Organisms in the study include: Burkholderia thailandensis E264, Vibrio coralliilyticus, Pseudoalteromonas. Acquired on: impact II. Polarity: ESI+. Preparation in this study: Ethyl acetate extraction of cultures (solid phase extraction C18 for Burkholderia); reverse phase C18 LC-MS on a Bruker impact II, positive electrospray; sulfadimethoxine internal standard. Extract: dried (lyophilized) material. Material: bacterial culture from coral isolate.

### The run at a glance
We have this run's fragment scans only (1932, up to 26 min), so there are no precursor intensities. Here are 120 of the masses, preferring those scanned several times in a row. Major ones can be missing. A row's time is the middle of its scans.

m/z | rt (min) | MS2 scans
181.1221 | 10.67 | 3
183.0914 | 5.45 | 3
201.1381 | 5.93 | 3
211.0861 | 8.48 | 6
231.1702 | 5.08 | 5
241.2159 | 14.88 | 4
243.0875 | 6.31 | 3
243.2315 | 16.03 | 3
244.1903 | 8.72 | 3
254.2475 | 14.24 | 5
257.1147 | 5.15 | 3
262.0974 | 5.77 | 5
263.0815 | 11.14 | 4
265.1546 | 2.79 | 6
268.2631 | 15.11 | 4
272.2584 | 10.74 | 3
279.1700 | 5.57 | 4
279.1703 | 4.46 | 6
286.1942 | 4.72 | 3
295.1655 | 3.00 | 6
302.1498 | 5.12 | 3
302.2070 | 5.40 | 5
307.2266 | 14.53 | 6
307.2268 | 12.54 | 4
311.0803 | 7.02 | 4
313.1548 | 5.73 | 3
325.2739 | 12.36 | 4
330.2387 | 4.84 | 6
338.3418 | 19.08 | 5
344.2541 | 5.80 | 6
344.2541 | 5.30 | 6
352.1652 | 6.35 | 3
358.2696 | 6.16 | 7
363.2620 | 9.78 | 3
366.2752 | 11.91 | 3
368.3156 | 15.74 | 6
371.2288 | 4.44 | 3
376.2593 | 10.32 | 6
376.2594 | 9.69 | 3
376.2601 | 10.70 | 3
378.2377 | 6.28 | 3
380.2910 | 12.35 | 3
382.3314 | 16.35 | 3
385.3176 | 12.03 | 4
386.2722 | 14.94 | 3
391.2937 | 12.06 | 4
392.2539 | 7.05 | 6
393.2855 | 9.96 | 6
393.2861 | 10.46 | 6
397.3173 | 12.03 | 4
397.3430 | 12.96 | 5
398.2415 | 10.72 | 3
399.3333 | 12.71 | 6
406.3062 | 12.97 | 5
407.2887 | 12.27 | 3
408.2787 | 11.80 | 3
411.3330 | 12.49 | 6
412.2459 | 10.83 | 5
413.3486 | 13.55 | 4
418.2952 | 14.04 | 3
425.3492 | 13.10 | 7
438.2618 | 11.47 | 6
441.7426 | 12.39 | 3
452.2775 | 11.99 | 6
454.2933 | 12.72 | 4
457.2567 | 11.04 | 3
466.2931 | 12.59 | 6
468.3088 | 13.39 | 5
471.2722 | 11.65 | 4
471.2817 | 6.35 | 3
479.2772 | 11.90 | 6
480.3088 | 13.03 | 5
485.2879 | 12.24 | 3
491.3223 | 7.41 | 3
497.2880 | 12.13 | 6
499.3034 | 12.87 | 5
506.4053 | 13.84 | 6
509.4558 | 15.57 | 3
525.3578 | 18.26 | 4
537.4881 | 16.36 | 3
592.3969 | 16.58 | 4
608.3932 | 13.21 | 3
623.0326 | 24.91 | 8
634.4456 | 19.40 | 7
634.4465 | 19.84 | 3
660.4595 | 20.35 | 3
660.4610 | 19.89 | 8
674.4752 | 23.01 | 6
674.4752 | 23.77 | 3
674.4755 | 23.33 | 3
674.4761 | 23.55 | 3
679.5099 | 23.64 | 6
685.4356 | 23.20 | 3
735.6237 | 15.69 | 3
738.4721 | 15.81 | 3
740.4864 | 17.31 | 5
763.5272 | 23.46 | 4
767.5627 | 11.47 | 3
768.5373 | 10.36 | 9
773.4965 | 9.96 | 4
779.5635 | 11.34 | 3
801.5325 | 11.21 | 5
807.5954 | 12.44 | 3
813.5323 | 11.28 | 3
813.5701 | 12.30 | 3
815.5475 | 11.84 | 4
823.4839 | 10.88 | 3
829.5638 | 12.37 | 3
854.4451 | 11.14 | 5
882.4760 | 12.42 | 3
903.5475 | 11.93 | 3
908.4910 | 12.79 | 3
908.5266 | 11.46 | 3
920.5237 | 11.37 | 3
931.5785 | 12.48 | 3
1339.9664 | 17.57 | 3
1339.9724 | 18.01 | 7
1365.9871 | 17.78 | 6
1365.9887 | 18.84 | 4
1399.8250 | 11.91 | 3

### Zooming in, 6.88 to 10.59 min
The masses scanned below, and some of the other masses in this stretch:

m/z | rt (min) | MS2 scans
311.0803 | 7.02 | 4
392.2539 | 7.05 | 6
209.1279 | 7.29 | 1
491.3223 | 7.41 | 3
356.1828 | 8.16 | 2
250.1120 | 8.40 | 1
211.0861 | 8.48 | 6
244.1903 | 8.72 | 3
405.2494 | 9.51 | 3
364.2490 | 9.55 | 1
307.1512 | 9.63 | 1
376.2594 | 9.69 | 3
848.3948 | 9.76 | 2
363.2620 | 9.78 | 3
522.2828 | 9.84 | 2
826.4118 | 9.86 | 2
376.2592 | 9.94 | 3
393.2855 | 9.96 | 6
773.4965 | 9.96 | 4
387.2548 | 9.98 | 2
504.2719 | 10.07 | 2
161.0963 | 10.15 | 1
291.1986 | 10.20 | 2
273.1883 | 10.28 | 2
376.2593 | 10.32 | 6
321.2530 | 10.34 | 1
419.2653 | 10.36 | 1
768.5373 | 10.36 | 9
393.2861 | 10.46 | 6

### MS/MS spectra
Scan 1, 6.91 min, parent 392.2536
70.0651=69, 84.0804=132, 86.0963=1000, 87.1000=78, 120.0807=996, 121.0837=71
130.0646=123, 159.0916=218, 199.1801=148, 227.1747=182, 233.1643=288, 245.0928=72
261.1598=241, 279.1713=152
C21H34N3O4+; most likely C21H33N3O4 as [M+H]+. No structure assigned.
Chance of each structure for C21H33N3O4 [M+H]+: 0.14 Leu-Leu-Phe, CC(C)CC(N)C(=O)NC(CC(C)C)C(=O)NC(Cc1ccccc1)C(=O)O; 0.05 Ile-Leu-Phe, CCC(C)C(N)C(=O)NC(CC(C)C)C(=O)NC(Cc1ccccc1)C(=O)O; 0.04 Ile-Ile-Phe, CCC(C)C(N)C(=O)NC(C(=O)NC(Cc1ccccc1)C(=O)O)C(C)CC; 0.03 Leu-Ile-Phe, CCC(C)C(NC(=O)C(N)CC(C)C)C(=O)NC(Cc1ccccc1)C(=O)O; 0.74 none of these
Peak assignments: 70.0651 C4H8N+; 84.0804 C5H10N+; 86.0963 C5H12N+; 120.0807 C8H10N+; 130.0646 C9H8N+; 159.0916 C10H11N2+; 199.1801 C11H23N2O+; 227.1747 C12H23N2O2+; 233.1643 C14H21N2O+; 261.1598 C15H21N2O2+; 279.1713 C15H23N2O3+

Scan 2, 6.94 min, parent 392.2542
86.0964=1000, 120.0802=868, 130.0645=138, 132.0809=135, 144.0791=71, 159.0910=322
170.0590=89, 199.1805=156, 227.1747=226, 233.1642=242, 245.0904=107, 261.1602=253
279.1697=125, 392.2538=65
[M+H]+ of C21H33N3O4; a weak lead is Phe-Leu-Ile, CCC(C)C(NC(=O)C(CC(C)C)NC(=O)C(N)Cc1ccccc1)C(=O)O or something close to it. Likely class: Polypeptides. This scan alone may not settle the call.
Peak assignments: 86.0964 C5H12N+; 120.0802 C8H10N+; 130.0645 C9H8N+; 132.0809 C9H10N+; 159.0910 C10H11N2+; 170.0590 C11H8NO+; 199.1805 C11H23N2O+; 227.1747 C12H23N2O2+; 233.1642 C14H21N2O+; 261.1602 C15H21N2O2+; 279.1697 C15H23N2O3+; 392.2538 C21H34N3O4+ precursor

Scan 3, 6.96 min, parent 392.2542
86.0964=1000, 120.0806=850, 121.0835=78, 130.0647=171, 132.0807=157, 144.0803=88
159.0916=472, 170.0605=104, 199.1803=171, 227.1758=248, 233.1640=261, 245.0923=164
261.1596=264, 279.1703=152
[M+H]+ of C21H33N3O4; a weak lead is Phe-Leu-Ile, CCC(C)C(NC(=O)C(CC(C)C)NC(=O)C(N)Cc1ccccc1)C(=O)O or something close to it. This scan alone may not settle the call.
Peak assignments: 86.0964 C5H12N+; 120.0806 C8H10N+; 130.0647 C9H8N+; 132.0807 C9H10N+; 144.0803 C10H10N+; 159.0916 C10H11N2+; 170.0605 C11H8NO+; 199.1803 C11H23N2O+; 227.1758 C12H23N2O2+; 233.1640 C14H21N2O+; 261.1596 C15H21N2O2+; 279.1703 C15H23N2O3+

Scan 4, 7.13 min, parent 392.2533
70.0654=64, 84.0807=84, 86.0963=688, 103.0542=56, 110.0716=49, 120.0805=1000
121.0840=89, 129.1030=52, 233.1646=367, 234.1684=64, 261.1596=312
[M+H]+ of C21H33N3O4; a weak lead is Phe-Leu-Ile, CCC(C)C(NC(=O)C(CC(C)C)NC(=O)C(N)Cc1ccccc1)C(=O)O or something close to it. Likely class: Polypeptides.
Peak assignments: 70.0654 C4H8N+; 84.0807 C5H10N+; 86.0963 C5H12N+; 103.0542 C8H7+; 110.0716 C5H8N3+; 120.0805 C8H10N+; 129.1030 C6H13N2O+; 233.1646 C14H21N2O+; 261.1596 C15H21N2O2+

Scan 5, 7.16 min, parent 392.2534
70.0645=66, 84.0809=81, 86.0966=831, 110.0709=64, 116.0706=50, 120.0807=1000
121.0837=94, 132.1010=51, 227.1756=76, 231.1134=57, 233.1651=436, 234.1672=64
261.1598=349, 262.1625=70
[M+H]+ of C21H33N3O4; a weak lead is Phe-Leu-Ile, CCC(C)C(NC(=O)C(CC(C)C)NC(=O)C(N)Cc1ccccc1)C(=O)O or something close to it.
Peak assignments: 70.0645 C4H8N+; 84.0809 C5H10N+; 86.0966 C5H12N+; 110.0709 C5H8N3+; 116.0706 C5H10NO2+; 120.0807 C8H10N+; 132.1010 C6H14NO2+; 227.1756 C12H23N2O2+; 231.1134 C13H15N2O2+; 233.1651 C14H21N2O+; 261.1598 C15H21N2O2+

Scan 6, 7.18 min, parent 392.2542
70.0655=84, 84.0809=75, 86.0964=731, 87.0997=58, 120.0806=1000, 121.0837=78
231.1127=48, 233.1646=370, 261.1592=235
[M+H]+ of C21H33N3O4; a weak lead is Phe-Leu-Ile, CCC(C)C(NC(=O)C(CC(C)C)NC(=O)C(N)Cc1ccccc1)C(=O)O or something close to it.
Peak assignments: 70.0655 C4H8N+; 84.0809 C5H10N+; 86.0964 C5H12N+; 120.0806 C8H10N+; 231.1127 C13H15N2O2+; 233.1646 C14H21N2O+; 261.1592 C15H21N2O2+

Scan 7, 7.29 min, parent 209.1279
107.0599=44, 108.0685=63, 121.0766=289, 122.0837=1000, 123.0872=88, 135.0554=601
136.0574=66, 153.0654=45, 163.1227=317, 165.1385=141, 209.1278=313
Ion formula C11H17N2O2+; adduct and structure open.
Peak assignments: 107.0599 C6H7N2+; 121.0766 C7H9N2+ (C4H8O2 lost); 122.0837 C7H10N2+•; 135.0554 C7H7N2O+ (C4H10O lost); 153.0654 C7H9N2O2+ (C4H8 lost); 163.1227 C10H15N2+ (CH2O2 lost); 165.1385 C10H17N2+ (CO2 lost); 209.1278 C11H17N2O2+ precursor

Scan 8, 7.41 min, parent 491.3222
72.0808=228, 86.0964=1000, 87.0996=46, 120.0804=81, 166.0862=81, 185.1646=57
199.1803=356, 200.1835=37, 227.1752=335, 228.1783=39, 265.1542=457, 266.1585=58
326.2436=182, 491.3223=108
C26H43N4O5+; most likely C26H42N4O5 as [M+H]+. No structure assigned.
Chance of each structure for C26H42N4O5 [M+H]+: 0.13 CC(C)CC(N)C(=O)NC(CC(C)C)C(=O)NC(C(=O)NC(Cc1ccccc1)C(=O)O)C(C)C; 0.03 CCC(C)C(NC(=O)C(N)CC(C)C)C(=O)NC(C(=O)NC(Cc1ccccc1)C(=O)O)C(C)C (in silico); 0.84 none of these
Peak assignments: 72.0808 C4H10N+; 86.0964 C5H12N+; 120.0804 C8H10N+; 166.0862 C9H12NO2+; 185.1646 C10H21N2O+; 199.1803 C11H23N2O+; 227.1752 C12H23N2O2+; 265.1542 C14H21N2O3+; 326.2436 C17H32N3O3+; 491.3223 C26H43N4O5+ precursor

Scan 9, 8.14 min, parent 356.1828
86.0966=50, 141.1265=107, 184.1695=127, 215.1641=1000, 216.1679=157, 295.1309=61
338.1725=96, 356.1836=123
Tentatively the lipid LPE 9:0 (C14H30NO7P, [M+H]+).
Peak assignments: 86.0966 C5H12N+; 141.1265 C9H17O+; 184.1695 C11H22NO+; 215.1641 C12H23O3+; 295.1309 C12H24O6P+ (C2H7NO lost); 338.1725 C14H29NO6P+ (H2O lost); 356.1836 C14H31NO7P+ precursor

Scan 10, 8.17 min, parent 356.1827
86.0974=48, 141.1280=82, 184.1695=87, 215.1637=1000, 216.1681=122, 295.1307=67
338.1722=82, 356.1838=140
Ion formula C14H31NO7P+; adduct and structure open. Likely class: Glycerophospholipids.
Peak assignments: 86.0974 C5H12N+; 141.1280 C9H17O+; 184.1695 C11H22NO+; 215.1637 C12H23O3+; 295.1307 C12H24O6P+ (C2H7NO lost); 338.1722 C14H29NO6P+ (H2O lost); 356.1838 C14H31NO7P+ precursor

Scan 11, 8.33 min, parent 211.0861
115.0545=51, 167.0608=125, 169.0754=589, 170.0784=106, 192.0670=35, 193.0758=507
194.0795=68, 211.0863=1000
[M+H]+ of C13H10N2O, probably 1-acetyl beta carboline, CC(=O)c1nccc2c1[nH]c1ccccc12.
Chance of each structure for C13H10N2O [M+H]+: 0.70 1-acetyl beta carboline, CC(=O)c1nccc2c1[nH]c1ccccc12; 0.30 none of these
Peak assignments: 115.0545 C9H7+ (C4H4N2O lost); 167.0608 C11H7N2+ (C2H4O lost); 169.0754 C11H9N2+ (C2H2O lost); 193.0758 C13H9N2+ (H2O lost); 211.0863 C13H11N2O+ precursor

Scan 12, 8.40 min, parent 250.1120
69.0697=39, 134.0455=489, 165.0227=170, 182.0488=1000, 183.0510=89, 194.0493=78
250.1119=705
C11H16N5S+; most likely C11H15N5S as [M+H]+. No structure assigned.
Chance of each structure for C11H15N5S [M+H]+: 0.34 N-(3-methylbut-2-enyl)-2-methylsulfanyl-7H-purin-6-amine, CSc1nc(NCC=C(C)C)c2[nH]cnc2n1; 0.66 none of these
Peak assignments: 134.0455 C5H4N5+; 165.0227 C6H5N4S+ (C5H11N lost); 182.0488 C6H8N5S+ (C5H8 lost); 194.0493 C7H8N5S+ (C4H8 lost); 250.1119 C11H16N5S+ precursor

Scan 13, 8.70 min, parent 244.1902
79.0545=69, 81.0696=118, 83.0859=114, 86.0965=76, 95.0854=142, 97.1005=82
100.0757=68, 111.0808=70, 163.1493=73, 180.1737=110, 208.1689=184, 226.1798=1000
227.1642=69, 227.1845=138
C13H26NO3+; most likely C13H25NO3 as [M+H]+. No structure assigned.
Chance of each structure for C13H25NO3 [M+H]+: 0.21 13-amino-13-oxotridecanoic acid, NC(=O)CCCCCCCCCCCC(=O)O (in silico); 0.79 none of these
Peak assignments: 79.0545 C6H7+; 81.0696 C6H9+; 83.0859 C6H11+; 86.0965 C5H12N+; 95.0854 C7H11+; 97.1005 C7H13+; 100.0757 C5H10NO+; 111.0808 C7H11O+; 180.1737 C12H22N+ (CH2O2 + H2O lost); 208.1689 C13H22NO+ (2 H2O lost); 226.1798 C13H24NO2+ (H2O lost); 227.1642 C13H23O3+ (NH3 lost)

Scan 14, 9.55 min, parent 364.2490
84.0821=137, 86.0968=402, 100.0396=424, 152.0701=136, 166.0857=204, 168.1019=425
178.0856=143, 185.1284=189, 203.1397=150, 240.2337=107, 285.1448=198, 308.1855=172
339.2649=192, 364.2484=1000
Ion formula C21H34NO4+; adduct and structure open.
Peak assignments: 86.0968 C5H12N+; 100.0396 C4H6NO2+; 152.0701 C8H10NO2+; 166.0857 C9H12NO2+; 168.1019 C9H14NO2+; 178.0856 C10H12NO2+; 308.1855 C17H26NO4+ (C4H8 lost); 364.2484 C21H34NO4+ precursor

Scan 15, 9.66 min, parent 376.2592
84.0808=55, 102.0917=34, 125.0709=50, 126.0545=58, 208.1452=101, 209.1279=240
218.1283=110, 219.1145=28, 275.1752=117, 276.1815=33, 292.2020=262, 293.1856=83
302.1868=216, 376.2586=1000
[M+H]+ of C21H33N3O3, probably CC(C)(C)C(=O)Nc1cc(NC(=O)C(C)(C)C)cc(NC(=O)C(C)(C)C)c1. Likely class: Benzene and substituted derivatives.
Chance of each structure for C21H33N3O3 [M+H]+: 0.70 CC(C)(C)C(=O)Nc1cc(NC(=O)C(C)(C)C)cc(NC(=O)C(C)(C)C)c1; 0.30 none of these
Peak assignments: 84.0808 C5H10N+; 102.0917 C5H12NO+ from *NC(=O)C(C)(C)C; 125.0709 C6H9N2O+; 126.0545 C6H8NO2+; 208.1452 C11H18N3O+; 209.1279 C11H17N2O2+; 218.1283 C12H16N3O+; 275.1752 C16H23N2O2+ from *c1cc(NC(=O)C(C)(C)C)cc(NC(=O)C(C)(C)C)c1; 292.2020 C16H26N3O2+ from *Nc1cc(NC(=O)C(C)(C)C)cc(NC(=O)C(C)(C)C)c1; 293.1856 C16H25N2O3+ (C5H9N lost); 302.1868 C17H24N3O2+ (C4H10O lost); 376.2586 C21H34N3O3+ precursor

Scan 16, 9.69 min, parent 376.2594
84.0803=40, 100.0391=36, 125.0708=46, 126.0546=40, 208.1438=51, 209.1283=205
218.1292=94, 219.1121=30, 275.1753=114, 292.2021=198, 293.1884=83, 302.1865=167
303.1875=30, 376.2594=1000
[M+H]+ of C21H33N3O3; best candidate, uncertain: CC(C)(C)C(=O)Nc1cc(NC(=O)C(C)(C)C)cc(NC(=O)C(C)(C)C)c1. Likely class: Benzene and substituted derivatives.
Chance of each structure for C21H33N3O3 [M+H]+: 0.70 CC(C)(C)C(=O)Nc1cc(NC(=O)C(C)(C)C)cc(NC(=O)C(C)(C)C)c1; 0.30 none of these
Peak assignments: 84.0803 C5H10N+; 100.0391 C4H6NO2+; 125.0708 C6H9N2O+; 126.0546 C6H8NO2+; 208.1438 C11H18N3O+; 209.1283 C11H17N2O2+; 218.1292 C12H16N3O+; 219.1121 C12H15N2O2+; 275.1753 C16H23N2O2+; 292.2021 C16H26N3O2+ (C5H8O lost); 302.1865 C17H24N3O2+ (C4H10O lost); 376.2594 C21H34N3O3+ precursor

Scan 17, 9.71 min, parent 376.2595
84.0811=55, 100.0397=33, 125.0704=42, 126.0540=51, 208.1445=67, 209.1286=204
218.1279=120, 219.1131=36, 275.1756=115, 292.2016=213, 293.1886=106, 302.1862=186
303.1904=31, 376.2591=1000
[M+H]+ of C21H33N3O3; best candidate, uncertain: CC(C)(C)C(=O)Nc1cc(NC(=O)C(C)(C)C)cc(NC(=O)C(C)(C)C)c1.
Chance of each structure for C21H33N3O3 [M+H]+: 0.70 CC(C)(C)C(=O)Nc1cc(NC(=O)C(C)(C)C)cc(NC(=O)C(C)(C)C)c1; 0.30 none of these
Peak assignments: 84.0811 C5H10N+; 100.0397 C4H6NO2+; 125.0704 C6H9N2O+; 126.0540 C6H8NO2+; 208.1445 C11H18N3O+; 209.1286 C11H17N2O2+; 218.1279 C12H16N3O+; 219.1131 C12H15N2O2+; 275.1756 C16H23N2O2+; 292.2016 C16H26N3O2+ (C5H8O lost); 302.1862 C17H24N3O2+ (C4H10O lost); 376.2591 C21H34N3O3+ precursor

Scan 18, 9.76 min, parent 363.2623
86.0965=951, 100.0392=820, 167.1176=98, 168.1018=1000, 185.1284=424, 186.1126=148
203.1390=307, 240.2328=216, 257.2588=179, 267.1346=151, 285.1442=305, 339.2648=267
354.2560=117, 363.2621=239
By mass alone: 100.0392 C4H6NO2+, 86.0965 C5H12N+. Commonly read as 86.0965 (leucine or isoleucine immonium), though other structures fit. Formula candidates: C21H35N2O3+, score 0.13. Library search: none.

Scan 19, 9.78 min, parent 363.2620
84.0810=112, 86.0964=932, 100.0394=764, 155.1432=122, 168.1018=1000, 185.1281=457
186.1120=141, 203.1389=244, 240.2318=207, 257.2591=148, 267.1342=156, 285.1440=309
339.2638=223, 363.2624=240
By mass alone: 155.1432 C10H19O+, 100.0394 C4H6NO2+, 86.0964 C5H12N+, 84.0810 C5H10N+. Commonly read as 86.0964 (leucine or isoleucine immonium), though other structures fit. No formula scored well. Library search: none.

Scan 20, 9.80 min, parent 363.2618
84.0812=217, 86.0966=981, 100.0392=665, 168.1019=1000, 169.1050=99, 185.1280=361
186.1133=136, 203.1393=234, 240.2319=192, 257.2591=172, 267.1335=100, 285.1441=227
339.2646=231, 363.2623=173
By mass alone: 100.0392 C4H6NO2+, 86.0966 C5H12N+, 84.0812 C5H10N+. Commonly read as 86.0966 (leucine or isoleucine immonium), 84.0812 (lysine or pipecolate immonium), though other structures fit. No formula scored well. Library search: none.

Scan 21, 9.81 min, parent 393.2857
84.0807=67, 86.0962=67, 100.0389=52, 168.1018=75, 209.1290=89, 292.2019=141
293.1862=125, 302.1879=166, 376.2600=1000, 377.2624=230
[M+NH4]+ of C21H33N3O3; best candidate, uncertain: CC(C)(C)C(=O)Nc1cc(NC(=O)C(C)(C)C)cc(NC(=O)C(C)(C)C)c1.
Chance of each structure for C21H33N3O3 [M+NH4]+: 0.65 CC(C)(C)C(=O)Nc1cc(NC(=O)C(C)(C)C)cc(NC(=O)C(C)(C)C)c1; 0.05 N-[3,5-bis(2-methylbutanoylamino)phenyl]-2-methylbutanamide, CCC(C)C(=O)Nc1cc(NC(=O)C(C)CC)cc(NC(=O)C(C)CC)c1; 0.30 none of these
Peak assignments: 84.0807 C5H10N+; 86.0962 C5H12N+; 100.0389 C4H6NO2+; 168.1018 C9H14NO2+; 209.1290 C11H17N2O2+; 292.2019 C16H26N3O2+; 293.1862 C16H25N2O3+; 302.1879 C19H26O3+•; 376.2600 C21H34N3O3+ (NH3 lost)

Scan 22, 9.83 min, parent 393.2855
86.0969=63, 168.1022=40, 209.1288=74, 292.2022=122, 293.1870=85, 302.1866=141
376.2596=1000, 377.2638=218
[M+NH4]+ of C21H33N3O3; best candidate, uncertain: CC(C)(C)C(=O)Nc1cc(NC(=O)C(C)(C)C)cc(NC(=O)C(C)(C)C)c1.
Chance of each structure for C21H33N3O3 [M+NH4]+: 0.66 CC(C)(C)C(=O)Nc1cc(NC(=O)C(C)(C)C)cc(NC(=O)C(C)(C)C)c1; 0.05 N-[3,5-bis(2-methylbutanoylamino)phenyl]-2-methylbutanamide, CCC(C)C(=O)Nc1cc(NC(=O)C(C)CC)cc(NC(=O)C(C)CC)c1; 0.29 none of these
Peak assignments: 86.0969 C5H12N+; 168.1022 C9H14NO2+; 209.1288 C11H17N2O2+; 292.2022 C16H26N3O2+; 293.1870 C16H25N2O3+; 302.1866 C19H26O3+•; 376.2596 C21H34N3O3+ (NH3 lost)

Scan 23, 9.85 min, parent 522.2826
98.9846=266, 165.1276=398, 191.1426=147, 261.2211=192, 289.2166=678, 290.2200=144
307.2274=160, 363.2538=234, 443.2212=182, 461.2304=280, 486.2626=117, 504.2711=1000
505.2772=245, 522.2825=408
C24H45NO9P+; most likely C24H44NO9P as [M+H]+. No structure assigned.
Peak assignments: 98.9846 H4O4P+; 165.1276 C11H17O+; 191.1426 C13H19O+; 261.2211 C18H29O+; 289.2166 C19H29O2+; 307.2274 C19H31O3+; 363.2538 C22H35O4+; 443.2212 C22H36O7P+; 461.2304 C22H38O8P+ (C2H7NO lost); 486.2626 C24H41NO7P+ (2 H2O lost); 504.2711 C24H43NO8P+ (H2O lost); 522.2825 C24H45NO9P+ precursor

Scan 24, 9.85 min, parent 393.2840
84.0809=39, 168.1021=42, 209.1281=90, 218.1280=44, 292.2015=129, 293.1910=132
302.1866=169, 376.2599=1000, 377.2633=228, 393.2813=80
[M+NH4]+ of C21H33N3O3; best candidate, uncertain: CC(C)(C)C(=O)Nc1cc(NC(=O)C(C)(C)C)cc(NC(=O)C(C)(C)C)c1.
Chance of each structure for C21H33N3O3 [M+NH4]+: 0.67 CC(C)(C)C(=O)Nc1cc(NC(=O)C(C)(C)C)cc(NC(=O)C(C)(C)C)c1; 0.05 N-[3,5-bis(2-methylbutanoylamino)phenyl]-2-methylbutanamide, CCC(C)C(=O)Nc1cc(NC(=O)C(C)CC)cc(NC(=O)C(C)CC)c1; 0.28 none of these
Peak assignments: 168.1021 C9H14NO2+; 209.1281 C11H17N2O2+; 218.1280 C12H16N3O+; 292.2015 C16H26N3O2+; 302.1866 C19H26O3+•; 376.2599 C21H34N3O3+ (NH3 lost); 393.2813 C21H37N4O3+ precursor

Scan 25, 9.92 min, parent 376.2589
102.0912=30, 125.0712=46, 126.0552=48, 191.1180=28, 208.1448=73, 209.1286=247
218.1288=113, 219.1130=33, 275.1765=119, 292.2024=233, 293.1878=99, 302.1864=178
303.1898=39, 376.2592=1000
Appears at about the same time as scan 21, and together they fit one molecule, C21H33N3O3, as [M+NH4]+ there and [M+H]+ here. [M+H]+ of C21H33N3O3, probably CC(C)(C)C(=O)Nc1cc(NC(=O)C(C)(C)C)cc(NC(=O)C(C)(C)C)c1.
Chance of each structure for C21H33N3O3 [M+H]+: 0.71 CC(C)(C)C(=O)Nc1cc(NC(=O)C(C)(C)C)cc(NC(=O)C(C)(C)C)c1; 0.29 none of these
Peak assignments: 102.0912 C5H12NO+ from *NC(=O)C(C)(C)C; 125.0712 C6H9N2O+; 126.0552 C6H8NO2+; 191.1180 C11H15N2O+; 208.1448 C11H18N3O+; 209.1286 C11H17N2O2+; 218.1288 C12H16N3O+; 219.1130 C12H15N2O2+; 275.1765 C16H23N2O2+ from *c1cc(NC(=O)C(C)(C)C)cc(NC(=O)C(C)(C)C)c1; 292.2024 C16H26N3O2+ from *Nc1cc(NC(=O)C(C)(C)C)cc(NC(=O)C(C)(C)C)c1; 293.1878 C19H23N3+•; 302.1864 C17H24N3O2+ (C4H10O lost); 376.2592 C21H34N3O3+ precursor

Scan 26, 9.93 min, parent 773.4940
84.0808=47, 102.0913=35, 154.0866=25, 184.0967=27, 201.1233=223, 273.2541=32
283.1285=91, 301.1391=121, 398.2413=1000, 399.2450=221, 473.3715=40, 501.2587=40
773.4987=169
[2M+Na]+ of C21H33N3O3; best candidate, uncertain: CC(C)(C)C(=O)Nc1cc(NC(=O)C(C)(C)C)cc(NC(=O)C(C)(C)C)c1. Another ion of the same compound would help confirm this.
Peak assignments: 84.0808 C5H10N+; 201.1233 C9H17N2O3+; 773.4987 C42H66N6NaO6+ precursor

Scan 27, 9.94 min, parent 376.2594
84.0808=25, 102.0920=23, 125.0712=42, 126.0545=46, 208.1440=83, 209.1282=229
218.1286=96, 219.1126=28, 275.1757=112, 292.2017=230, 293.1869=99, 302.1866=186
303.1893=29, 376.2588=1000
Comes out with scan 21, and the two masses fit one molecule, C21H33N3O3, as [M+NH4]+ there and [M+H]+ here. [M+H]+ of C21H33N3O3, probably CC(C)(C)C(=O)Nc1cc(NC(=O)C(C)(C)C)cc(NC(=O)C(C)(C)C)c1.
Chance of each structure for C21H33N3O3 [M+H]+: 0.71 CC(C)(C)C(=O)Nc1cc(NC(=O)C(C)(C)C)cc(NC(=O)C(C)(C)C)c1; 0.29 none of these
Peak assignments: 84.0808 C5H10N+; 102.0920 C5H12NO+ from *NC(=O)C(C)(C)C; 125.0712 C6H9N2O+; 126.0545 C6H8NO2+; 208.1440 C11H18N3O+; 209.1282 C11H17N2O2+; 218.1286 C12H16N3O+; 219.1126 C12H15N2O2+; 275.1757 C16H23N2O2+ from *c1cc(NC(=O)C(C)(C)C)cc(NC(=O)C(C)(C)C)c1; 292.2017 C16H26N3O2+ from *Nc1cc(NC(=O)C(C)(C)C)cc(NC(=O)C(C)(C)C)c1; 293.1869 C16H25N2O3+ (C5H9N lost); 302.1866 C17H24N3O2+ (C4H10O lost); 376.2588 C21H34N3O3+ precursor

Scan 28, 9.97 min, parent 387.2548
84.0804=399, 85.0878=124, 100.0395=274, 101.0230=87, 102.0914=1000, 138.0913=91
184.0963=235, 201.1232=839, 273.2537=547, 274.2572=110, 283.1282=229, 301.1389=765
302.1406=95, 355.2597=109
By mass alone: 138.0913 C8H12NO+, 102.0914 C5H12NO+, 101.0230 C4H5O3+, 100.0395 C4H6NO2+, 84.0804 C5H10N+. Commonly read as 84.0804 (lysine or pipecolate immonium), though other structures fit. No formula scored well. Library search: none.

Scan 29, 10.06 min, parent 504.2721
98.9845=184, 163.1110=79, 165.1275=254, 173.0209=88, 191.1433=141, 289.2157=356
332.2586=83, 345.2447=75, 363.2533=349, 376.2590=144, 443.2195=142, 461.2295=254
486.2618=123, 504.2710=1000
C24H43NO8P+; most likely C24H42NO8P as [M+H]+. No structure assigned.
Peak assignments: 98.9845 H4O4P+; 163.1110 C11H15O+; 165.1275 C11H17O+; 173.0209 C3H10O6P+; 191.1433 C13H19O+; 289.2157 C19H29O2+; 332.2586 C21H34NO2+; 363.2533 C22H35O4+; 376.2590 C19H39NO4P+; 443.2195 C22H36O7P+ (C2H7NO lost); 461.2295 C22H38O8P+ (C2H5N lost); 486.2618 C24H41NO7P+ (H2O lost); 504.2710 C24H43NO8P+ precursor

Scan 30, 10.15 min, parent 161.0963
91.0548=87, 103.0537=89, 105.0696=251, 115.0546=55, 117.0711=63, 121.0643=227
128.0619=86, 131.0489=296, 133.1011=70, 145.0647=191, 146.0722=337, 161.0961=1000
Ion formula C11H13O+; adduct and structure open.
Peak assignments: 91.0548 C7H7+ (C4H6O lost); 103.0537 C8H7+ (C3H6O lost); 105.0696 C8H9+ (C3H4O lost); 115.0546 C9H7+ (C2H6O lost); 121.0643 C8H9O+ (C3H4 lost); 128.0619 C10H8+•; 131.0489 C9H7O+ (C2H6 lost); 133.1011 C10H13+ (CO lost); 145.0647 C10H9O+ (CH4 lost); 146.0722 C10H10O+•; 161.0961 C11H13O+ precursor

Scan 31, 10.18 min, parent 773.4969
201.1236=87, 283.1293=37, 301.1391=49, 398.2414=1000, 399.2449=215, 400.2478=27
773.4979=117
[2M+Na]+ of C21H33N3O3; best candidate, uncertain: CC(C)(C)C(=O)Nc1cc(NC(=O)C(C)(C)C)cc(NC(=O)C(C)(C)C)c1. Another ion of the same compound would help confirm this.
Peak assignments: 201.1236 C9H17N2O3+; 773.4979 C42H66N6NaO6+ precursor

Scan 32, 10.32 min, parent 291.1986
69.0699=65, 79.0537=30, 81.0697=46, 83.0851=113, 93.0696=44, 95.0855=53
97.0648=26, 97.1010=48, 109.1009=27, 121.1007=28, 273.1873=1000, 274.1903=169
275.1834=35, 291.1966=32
Mass differences fit H2O to 273.1873. Formula candidates: C15H31O3S+, score 0.77. Top candidate: [M+H]+ of C15H30O3S. Assuming C15H31O3S+: fragments: 273.1873 C15H29O2S+, 97.1010 C7H13+, 95.0855 C7H11+, 93.0696 C7H9+, 83.0851 C6H11+, 81.0697 C6H9+, 69.0699 C5H9+. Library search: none.

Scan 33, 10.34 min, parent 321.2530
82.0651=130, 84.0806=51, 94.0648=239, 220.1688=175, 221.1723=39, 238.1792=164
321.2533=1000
Best ion formula, uncertain: C19H33N2O2+.
Peak assignments: 82.0651 C5H8N+; 84.0806 C5H10N+; 94.0648 C6H8N+; 220.1688 C14H22NO+; 238.1792 C14H24NO2+ (C5H9N lost); 321.2533 C19H33N2O2+ precursor

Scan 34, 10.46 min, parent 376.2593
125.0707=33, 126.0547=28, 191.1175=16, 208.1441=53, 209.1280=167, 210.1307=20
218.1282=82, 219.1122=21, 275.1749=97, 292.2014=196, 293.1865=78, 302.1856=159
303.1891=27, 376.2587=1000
Ion formula C21H34N3O3+; adduct and structure open. Likely class: Benzene and substituted derivatives.
Peak assignments: 125.0707 C6H9N2O+; 126.0547 C6H8NO2+; 191.1175 C11H15N2O+; 208.1441 C11H18N3O+; 209.1280 C11H17N2O2+; 218.1282 C12H16N3O+; 219.1122 C12H15N2O2+; 275.1749 C16H23N2O2+; 292.2014 C16H26N3O2+ (C5H8O lost); 293.1865 C16H25N2O3+ (C5H9N lost); 302.1856 C17H24N3O2+ (C4H10O lost); 376.2587 C21H34N3O3+ precursor

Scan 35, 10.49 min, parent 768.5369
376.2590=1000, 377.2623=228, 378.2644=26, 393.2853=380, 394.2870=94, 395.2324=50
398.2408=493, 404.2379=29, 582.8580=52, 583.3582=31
[2M+NH4]+ of C21H33N3O3; best candidate, uncertain: CC(C)(C)C(=O)Nc1cc(NC(=O)C(C)(C)C)cc(NC(=O)C(C)(C)C)c1. Another ion of the same compound would help confirm this.
Peak assignments: 376.2590 C21H34N3O3+; 393.2853 C21H37N4O3+; 395.2324 C24H31N2O3+

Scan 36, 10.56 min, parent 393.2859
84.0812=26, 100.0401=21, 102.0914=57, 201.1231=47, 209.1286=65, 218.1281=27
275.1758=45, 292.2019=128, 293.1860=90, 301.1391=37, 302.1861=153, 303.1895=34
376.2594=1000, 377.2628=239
Ion formula C21H37N4O3+; adduct and structure open.
Peak assignments: 102.0914 C5H12NO+; 201.1231 C9H17N2O3+; 209.1286 C11H17N2O2+; 275.1758 C16H23N2O2+; 292.2019 C16H26N3O2+; 293.1860 C16H25N2O3+; 302.1861 C19H26O3+•; 376.2594 C21H34N3O3+ (NH3 lost)

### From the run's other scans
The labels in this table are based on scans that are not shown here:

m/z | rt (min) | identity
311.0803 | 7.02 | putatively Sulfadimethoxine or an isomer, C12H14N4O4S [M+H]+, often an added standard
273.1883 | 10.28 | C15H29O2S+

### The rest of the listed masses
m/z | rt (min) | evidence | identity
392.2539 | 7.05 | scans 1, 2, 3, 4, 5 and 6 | tentatively Phe-Leu-Ile or an isomer, C21H33N3O4 [M+H]+
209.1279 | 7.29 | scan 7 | C11H17N2O2+
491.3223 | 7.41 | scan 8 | probably C26H42N4O5 [M+H]+
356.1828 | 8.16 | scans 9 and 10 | tentatively LPE 9:0, C14H30NO7P [M+H]+
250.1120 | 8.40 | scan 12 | probably C11H15N5S [M+H]+
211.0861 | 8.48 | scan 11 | likely 1-acetyl beta carboline, C13H10N2O [M+H]+
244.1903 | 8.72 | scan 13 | probably C13H25NO3 [M+H]+
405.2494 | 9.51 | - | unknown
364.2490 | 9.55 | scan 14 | C21H34NO4+
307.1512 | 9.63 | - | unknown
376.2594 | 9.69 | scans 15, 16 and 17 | likely CC(C)(C)C(=O)Nc1cc(NC(=O)C(C)(C)C)cc(NC(=O)C(C)(C)C)c1, C21H33N3O3 [M+H]+, usually a lab contaminant
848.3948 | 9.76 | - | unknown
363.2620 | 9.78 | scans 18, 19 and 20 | unknown
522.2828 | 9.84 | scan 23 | probably C24H44NO9P [M+H]+
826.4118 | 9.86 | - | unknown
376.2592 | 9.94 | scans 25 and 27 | likely CC(C)(C)C(=O)Nc1cc(NC(=O)C(C)(C)C)cc(NC(=O)C(C)(C)C)c1, C21H33N3O3 [M+H]+, usually a lab contaminant
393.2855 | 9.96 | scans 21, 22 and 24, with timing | probably [M+NH4]+ of the molecule that gives 376.2592 (C21H33N3O3), usually a lab contaminant
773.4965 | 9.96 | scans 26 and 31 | tentatively CC(C)(C)C(=O)Nc1cc(NC(=O)C(C)(C)C)cc(NC(=O)C(C)(C)C)c1, C21H33N3O3 [2M+Na]+, usually a lab contaminant
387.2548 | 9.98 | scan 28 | unknown
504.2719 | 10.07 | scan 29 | probably C24H42NO8P [M+H]+
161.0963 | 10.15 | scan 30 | C11H13O+
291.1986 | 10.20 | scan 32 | unknown
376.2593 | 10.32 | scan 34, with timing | probably [M+H]+ of the molecule that gives 768.5373 (C21H33N3O3), usually a lab contaminant
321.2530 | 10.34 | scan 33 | tentatively C19H33N2O2+
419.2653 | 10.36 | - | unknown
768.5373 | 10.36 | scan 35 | tentatively CC(C)(C)C(=O)Nc1cc(NC(=O)C(C)(C)C)cc(NC(=O)C(C)(C)C)c1, C21H33N3O3 [2M+NH4]+, usually a lab contaminant
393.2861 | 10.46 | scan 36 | C21H37N4O3+

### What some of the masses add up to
- At 9.94 min, 2 masses probably come from one molecule, likely CC(C)(C)C(=O)Nc1cc(NC(=O)C(C)(C)C)cc(NC(=O)C(C)(C)C)c1 (C21H33N3O3), usually a lab contaminant: 376.2592 [M+H]+ and 393.2855 [M+NH4]+.
- At 10.36 min, 2 masses probably come from one molecule, tentatively CC(C)(C)C(=O)Nc1cc(NC(=O)C(C)(C)C)cc(NC(=O)C(C)(C)C)c1 (C21H33N3O3), usually a lab contaminant: 768.5373 [2M+NH4]+ and 376.2593 [M+H]+.